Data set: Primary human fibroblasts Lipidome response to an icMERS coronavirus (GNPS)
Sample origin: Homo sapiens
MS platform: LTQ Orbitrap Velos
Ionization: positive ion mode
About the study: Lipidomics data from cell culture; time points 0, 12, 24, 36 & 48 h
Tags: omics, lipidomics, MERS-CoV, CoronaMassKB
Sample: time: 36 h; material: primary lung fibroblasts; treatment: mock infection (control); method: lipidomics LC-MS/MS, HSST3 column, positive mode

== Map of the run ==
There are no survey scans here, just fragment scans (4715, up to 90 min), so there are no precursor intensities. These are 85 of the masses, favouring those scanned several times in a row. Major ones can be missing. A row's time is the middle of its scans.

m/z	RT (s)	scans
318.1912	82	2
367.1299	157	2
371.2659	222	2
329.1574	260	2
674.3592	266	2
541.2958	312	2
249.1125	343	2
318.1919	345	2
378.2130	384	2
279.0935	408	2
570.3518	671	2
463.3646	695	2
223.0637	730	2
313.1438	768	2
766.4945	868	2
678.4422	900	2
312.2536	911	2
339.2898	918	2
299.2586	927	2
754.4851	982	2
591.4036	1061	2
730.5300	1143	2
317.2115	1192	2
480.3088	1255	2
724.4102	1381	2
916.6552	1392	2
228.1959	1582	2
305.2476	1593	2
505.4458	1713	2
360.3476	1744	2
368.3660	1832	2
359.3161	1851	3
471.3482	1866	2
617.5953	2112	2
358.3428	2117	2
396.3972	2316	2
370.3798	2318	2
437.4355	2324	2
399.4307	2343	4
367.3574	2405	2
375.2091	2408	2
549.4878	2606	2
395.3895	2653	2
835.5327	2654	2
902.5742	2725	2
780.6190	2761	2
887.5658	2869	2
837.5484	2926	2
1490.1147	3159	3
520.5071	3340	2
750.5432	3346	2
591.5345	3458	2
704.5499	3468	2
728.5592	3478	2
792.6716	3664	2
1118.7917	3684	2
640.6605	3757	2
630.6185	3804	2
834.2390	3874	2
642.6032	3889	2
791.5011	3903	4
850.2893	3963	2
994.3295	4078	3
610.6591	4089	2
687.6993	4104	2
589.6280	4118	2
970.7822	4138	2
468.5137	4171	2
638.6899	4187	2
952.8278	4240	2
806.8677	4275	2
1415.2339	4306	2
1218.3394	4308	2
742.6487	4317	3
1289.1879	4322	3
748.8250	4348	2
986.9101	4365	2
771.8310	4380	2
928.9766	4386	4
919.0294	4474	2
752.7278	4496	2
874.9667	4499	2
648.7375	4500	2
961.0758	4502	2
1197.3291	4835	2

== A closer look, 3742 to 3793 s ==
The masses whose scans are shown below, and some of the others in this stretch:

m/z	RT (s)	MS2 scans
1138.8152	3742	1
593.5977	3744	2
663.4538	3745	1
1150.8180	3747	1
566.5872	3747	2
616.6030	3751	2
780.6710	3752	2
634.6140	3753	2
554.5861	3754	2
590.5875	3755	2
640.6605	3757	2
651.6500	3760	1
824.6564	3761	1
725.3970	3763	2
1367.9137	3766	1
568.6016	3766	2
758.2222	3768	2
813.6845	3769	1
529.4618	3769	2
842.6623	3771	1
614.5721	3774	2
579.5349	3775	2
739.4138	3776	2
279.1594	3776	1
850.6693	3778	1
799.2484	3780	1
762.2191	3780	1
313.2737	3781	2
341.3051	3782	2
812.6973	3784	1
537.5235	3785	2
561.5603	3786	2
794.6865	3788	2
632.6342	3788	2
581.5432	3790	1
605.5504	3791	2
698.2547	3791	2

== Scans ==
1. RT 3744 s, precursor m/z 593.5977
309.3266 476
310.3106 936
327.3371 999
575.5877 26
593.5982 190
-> Likely formula C38H76N2O2 ([M+H]+, ion C38H77N2O2+). Estimated probability 1.00.
Peak assignments: 309.3266 = C20H41N2+; 310.3106 = C20H40NO+; 327.3371 = C20H43N2O+; 593.5982 = precursor
Chance of each structure for C38H76N2O2 [M+H]+: 0.52 CCCCCCCCCCCCCCCCCC(=O)NCCNC(=O)CCCCCCCCCCCCCCCCC; 0.48 none of these

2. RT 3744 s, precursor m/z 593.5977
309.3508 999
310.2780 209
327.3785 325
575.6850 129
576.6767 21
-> Best ion formula, uncertain: C38H77N2O2+. Estimated probability 0.51.
Peak assignments: 309.3508 = C22H45+
Chance of each structure for C38H76N2O2 [M+H]+: 0.27 CCCCCCCCCCCCCCCCCC(=O)NCCNC(=O)CCCCCCCCCCCCCCCCC; 0.73 none of these

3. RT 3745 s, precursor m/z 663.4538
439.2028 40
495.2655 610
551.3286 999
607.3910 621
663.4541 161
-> [M+H]+ of C42H63O4P; probably Tris(2,4-di-tert-butylphenyl)phosphate, CC(C)(C)c1ccc(OP(=O)(Oc2ccc(C(C)(C)C)cc2C(C)(C)C)Oc2ccc(C(C)(C)C)cc2C(C)(C)C)c(C(C)(C)C)c1 or a near isomer. Estimated probability 0.75.
Peak assignments: 495.2655 = C30H40O4P+ (C12H24 lost); 551.3286 = C34H48O4P+ (C8H16 lost); 607.3910 = C38H56O4P+ (C4H8 lost); 663.4541 = precursor
Chance of each structure for C42H63O4P [M+H]+: 0.40 Tris(2,4-di-tert-butylphenyl)phosphate, CC(C)(C)c1ccc(OP(=O)(Oc2ccc(C(C)(C)C)cc2C(C)(C)C)Oc2ccc(C(C)(C)C)cc2C(C)(C)C)c(C(C)(C)C)c1; 0.04 tris(3,5-ditert-butylphenyl) phosphate, CC(C)(C)c1cc(OP(=O)(Oc2cc(C(C)(C)C)cc(C(C)(C)C)c2)Oc2cc(C(C)(C)C)cc(C(C)(C)C)c2)cc(C(C)(C)C)c1; 0.56 none of these

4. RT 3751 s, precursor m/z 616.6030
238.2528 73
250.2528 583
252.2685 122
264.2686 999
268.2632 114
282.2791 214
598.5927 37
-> [M+H-H2O]+ of Cer 41:2;O2, C41H79NO3 (rule-based lipid annotation).
Peak assignments: 238.2528 = C16H32N+; 250.2528 = C17H32N+; 252.2685 = C17H34N+; 264.2686 = C18H34N+; 268.2632 = C17H34NO+; 282.2791 = C18H36NO+

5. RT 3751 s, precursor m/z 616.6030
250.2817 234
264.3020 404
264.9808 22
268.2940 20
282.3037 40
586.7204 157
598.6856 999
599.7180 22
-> Composition C41H78NO2+; not identified further. A better scan would help confirm this. Much of the strong signal is not assigned to this ion.

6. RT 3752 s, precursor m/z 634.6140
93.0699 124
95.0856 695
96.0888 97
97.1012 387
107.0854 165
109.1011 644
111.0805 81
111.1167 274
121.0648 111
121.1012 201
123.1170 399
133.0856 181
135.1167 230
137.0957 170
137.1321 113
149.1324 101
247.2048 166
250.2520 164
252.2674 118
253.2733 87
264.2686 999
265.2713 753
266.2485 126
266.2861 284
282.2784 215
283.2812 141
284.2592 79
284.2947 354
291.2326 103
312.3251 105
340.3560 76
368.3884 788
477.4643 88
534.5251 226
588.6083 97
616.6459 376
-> Appears at about the same time as scan 4, and the two masses fit one molecule, C41H79NO3, as [M+H-H2O]+ there and [M+H]+ here. Level 3: Cer 18:1;O2/23:1 | C41H79NO3 | [M+H]+. Double-bond positions are not determined.
Peak assignments: 93.0699 = C7H9+; 95.0856 = C7H11+; 97.1012 = C7H13+; 107.0854 = C8H11+; 109.1011 = C8H13+; 111.0805 = C7H11O+; 111.1167 = C8H15+; 121.0648 = C8H9O+; 121.1012 = C9H13+; 123.1170 = C9H15+; 135.1167 = C10H15+; 137.0957 = C9H13O+; 137.1321 = C10H17+; 149.1324 = C11H17+; 247.2048 = C17H27O+; 250.2520 = C17H32N+; 252.2674 = C17H34N+; 264.2686 = C18H34N+; 266.2485 = C17H32NO+; 282.2784 = C18H36NO+; 284.2592 = C17H34NO2+; 284.2947 = C18H38NO+; 291.2326 = C19H31O2+; 312.3251 = C20H42NO+; 340.3560 = C22H46NO+; 368.3884 = C24H50NO+; 477.4643 = C32H61O2+ (C9H19NO lost); 534.5251 = C35H68NO2+ (C6H12O lost); 588.6083 = C40H78NO+ (CH2O2 lost)

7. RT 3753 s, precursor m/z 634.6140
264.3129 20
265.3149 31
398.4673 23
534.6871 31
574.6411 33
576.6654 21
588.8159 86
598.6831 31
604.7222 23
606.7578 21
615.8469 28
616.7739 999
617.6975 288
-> Appears at about the same time as scan 4, and together they fit one molecule, C41H79NO3, as [M+H-H2O]+ there and [M+H]+ here. That would make the ion C41H80NO3+.

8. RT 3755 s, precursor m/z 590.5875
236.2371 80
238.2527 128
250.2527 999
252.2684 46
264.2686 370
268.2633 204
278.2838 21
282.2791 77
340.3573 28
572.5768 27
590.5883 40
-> Cer 39:1;O2, C39H77NO3, [M+H-H2O]+; ceramide by its class-specific fragments. Sum composition; the individual chains are not resolved.
Peak assignments: 236.2371 = C16H30N+; 238.2527 = C16H32N+; 250.2527 = C17H32N+; 252.2684 = C17H34N+; 264.2686 = C18H34N+; 268.2633 = C17H34NO+; 282.2791 = C18H36NO+; 590.5883 = precursor

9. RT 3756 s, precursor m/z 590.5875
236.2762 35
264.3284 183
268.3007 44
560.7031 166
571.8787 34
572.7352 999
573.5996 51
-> Composition C39H76NO2+; not identified further. A better scan would help confirm this. Much of the strong signal is not assigned to this ion.

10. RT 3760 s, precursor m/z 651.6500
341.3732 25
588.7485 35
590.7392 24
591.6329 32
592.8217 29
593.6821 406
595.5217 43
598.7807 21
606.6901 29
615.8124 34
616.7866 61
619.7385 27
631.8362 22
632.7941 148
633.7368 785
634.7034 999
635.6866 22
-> Reads as inorganic or metal-containing ion. Estimated probability 0.65.

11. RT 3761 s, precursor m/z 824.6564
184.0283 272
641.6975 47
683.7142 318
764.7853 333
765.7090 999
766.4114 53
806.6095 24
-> Best ion formula, uncertain: C48H91NO7P+. A better scan would help confirm this. Much of the strong signal is not assigned to this ion.

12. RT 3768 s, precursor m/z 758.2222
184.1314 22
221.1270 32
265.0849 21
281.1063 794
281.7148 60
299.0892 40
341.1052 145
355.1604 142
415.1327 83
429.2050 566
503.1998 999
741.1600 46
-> Reads as siloxane background ion. A better scan would help confirm this. Estimated probability 0.93.

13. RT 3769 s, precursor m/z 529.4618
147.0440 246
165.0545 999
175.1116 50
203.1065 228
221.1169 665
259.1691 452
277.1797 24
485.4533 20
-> Composition C35H61O3+; not identified further. Estimated probability 0.99. Class: Fatty Acyls.
Peak assignments: 147.0440 = C9H7O2+; 165.0545 = C9H9O3+; 175.1116 = C12H15O+; 203.1065 = C13H15O2+; 221.1169 = C13H17O3+; 259.1691 = C17H23O2+

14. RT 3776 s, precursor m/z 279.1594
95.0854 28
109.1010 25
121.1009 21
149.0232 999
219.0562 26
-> Neutral formula C16H22O4 ([M+H]+); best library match Dibutyl phthalate, SMILES CCCCOC(=O)c1ccccc1C(=O)OCCCC. Isomers are not excluded.
Peak assignments: 95.0854 = C7H11+ (C9H12O4 lost); 109.1010 = C8H13+ (C8H10O4 lost); 121.1009 = C9H13+ (C7H10O4 lost); 149.0232 = C8H5O3+ (C8H18O lost)

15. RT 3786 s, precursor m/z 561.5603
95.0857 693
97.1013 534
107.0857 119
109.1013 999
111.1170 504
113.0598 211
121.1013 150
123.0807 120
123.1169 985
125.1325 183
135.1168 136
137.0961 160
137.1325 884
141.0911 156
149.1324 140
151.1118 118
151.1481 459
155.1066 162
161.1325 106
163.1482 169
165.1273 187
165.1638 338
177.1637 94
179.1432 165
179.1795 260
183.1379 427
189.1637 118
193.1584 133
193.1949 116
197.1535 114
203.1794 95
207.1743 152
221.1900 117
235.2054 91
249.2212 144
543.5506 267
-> Best ion formula, uncertain: C38H73O2+. Estimated probability 0.78.
Peak assignments: 95.0857 = C7H11+; 97.1013 = C7H13+; 107.0857 = C8H11+; 109.1013 = C8H13+; 111.1170 = C8H15+; 113.0598 = C6H9O2+; 121.1013 = C9H13+; 123.0807 = C8H11O+; 123.1169 = C9H15+; 125.1325 = C9H17+; 135.1168 = C10H15+; 137.0961 = C9H13O+; 137.1325 = C10H17+; 141.0911 = C8H13O2+; 149.1324 = C11H17+; 151.1118 = C10H15O+; 151.1481 = C11H19+; 155.1066 = C9H15O2+; 161.1325 = C12H17+; 163.1482 = C12H19+; 165.1273 = C11H17O+; 165.1638 = C12H21+; 177.1637 = C13H21+; 179.1432 = C12H19O+; 179.1795 = C13H23+; 183.1379 = C11H19O2+; 189.1637 = C14H21+; 193.1584 = C13H21O+; 193.1949 = C14H25+; 197.1535 = C12H21O2+; 203.1794 = C15H23+; 207.1743 = C14H23O+; 221.1900 = C15H25O+; 235.2054 = C16H27O+; 249.2212 = C17H29O+; 543.5506 = C38H71O+ (H2O lost)

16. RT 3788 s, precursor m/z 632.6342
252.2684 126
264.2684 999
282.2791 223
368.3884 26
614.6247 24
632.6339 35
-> Fragments are those of a ceramide. Mass fits Cer 18:1;O2/24:0, C42H83NO3, as [M+H-H2O]+.
Peak assignments: 252.2684 = C17H34N+; 264.2684 = C18H34N+; 282.2791 = C18H36NO+; 632.6339 = precursor

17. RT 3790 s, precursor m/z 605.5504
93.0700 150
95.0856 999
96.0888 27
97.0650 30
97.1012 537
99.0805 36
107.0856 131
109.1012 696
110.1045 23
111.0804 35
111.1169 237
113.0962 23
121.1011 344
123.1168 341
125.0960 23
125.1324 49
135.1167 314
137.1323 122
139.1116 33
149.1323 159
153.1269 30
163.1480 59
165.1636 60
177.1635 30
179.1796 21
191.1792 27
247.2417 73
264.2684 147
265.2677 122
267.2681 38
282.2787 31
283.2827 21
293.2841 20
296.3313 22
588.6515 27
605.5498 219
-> Likely formula C39H74O5 ([M+H-H2O]+, ion C39H73O4+). Estimated probability 0.93.
Peak assignments: 93.0700 = C7H9+; 95.0856 = C7H11+; 97.1012 = C7H13+; 107.0856 = C8H11+; 109.1012 = C8H13+; 111.1169 = C8H15+; 121.1011 = C9H13+; 123.1168 = C9H15+; 125.1324 = C9H17+; 135.1167 = C10H15+; 137.1323 = C10H17+; 149.1323 = C11H17+; 163.1480 = C12H19+; 165.1636 = C12H21+; 247.2417 = C18H31+; 605.5498 = precursor

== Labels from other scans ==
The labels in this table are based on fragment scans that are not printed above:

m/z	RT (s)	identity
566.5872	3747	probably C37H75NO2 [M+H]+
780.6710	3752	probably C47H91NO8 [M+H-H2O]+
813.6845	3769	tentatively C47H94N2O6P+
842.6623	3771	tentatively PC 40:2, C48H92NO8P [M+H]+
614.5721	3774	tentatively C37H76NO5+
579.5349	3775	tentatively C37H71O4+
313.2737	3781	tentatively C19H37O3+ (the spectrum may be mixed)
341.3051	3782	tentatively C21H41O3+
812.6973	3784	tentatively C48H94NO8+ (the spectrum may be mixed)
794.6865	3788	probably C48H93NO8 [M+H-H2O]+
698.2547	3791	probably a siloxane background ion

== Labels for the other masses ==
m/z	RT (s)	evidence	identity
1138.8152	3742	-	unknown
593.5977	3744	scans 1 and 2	probably C38H76N2O2 [M+H]+
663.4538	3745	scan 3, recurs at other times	likely Tris(2,4-di-tert-butylphenyl)phosphate or an isomer, C42H63O4P [M+H]+, usually a lab contaminant (perhaps background, or a peak's tail)
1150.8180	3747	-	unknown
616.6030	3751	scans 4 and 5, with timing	probably [M+H-H2O]+ of the molecule that gives 634.6140 (Cer 18:1;O2/23:1)
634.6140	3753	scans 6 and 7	Cer 18:1;O2/23:1, C41H79NO3 [M+H]+
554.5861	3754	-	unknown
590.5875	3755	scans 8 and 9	Cer 39:1;O2, C39H77NO3 [M+H-H2O]+
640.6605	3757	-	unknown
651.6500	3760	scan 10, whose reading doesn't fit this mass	unknown
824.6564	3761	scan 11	tentatively C48H91NO7P+ (the spectrum may be mixed)
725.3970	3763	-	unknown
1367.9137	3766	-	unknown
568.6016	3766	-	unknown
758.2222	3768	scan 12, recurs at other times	probably a siloxane background ion (perhaps background, or a peak's tail)
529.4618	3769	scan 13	C35H61O3+
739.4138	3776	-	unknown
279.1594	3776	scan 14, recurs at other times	putatively Dibutyl phthalate or an isomer, C16H22O4 [M+H]+, usually a lab contaminant (perhaps background, or a peak's tail)
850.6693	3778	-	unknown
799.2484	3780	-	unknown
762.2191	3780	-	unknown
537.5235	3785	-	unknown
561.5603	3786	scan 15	tentatively C38H73O2+
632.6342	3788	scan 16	Cer 18:1;O2/24:0, C42H83NO3 [M+H-H2O]+
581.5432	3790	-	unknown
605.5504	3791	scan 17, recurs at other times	probably C39H74O5 [M+H-H2O]+ (perhaps background, or a peak's tail)

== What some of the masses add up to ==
- At 3753 s, 2 masses probably come from one molecule, Cer 18:1;O2/23:1 (C41H79NO3): 634.6140 [M+H]+ and 616.6030 [M+H-H2O]+.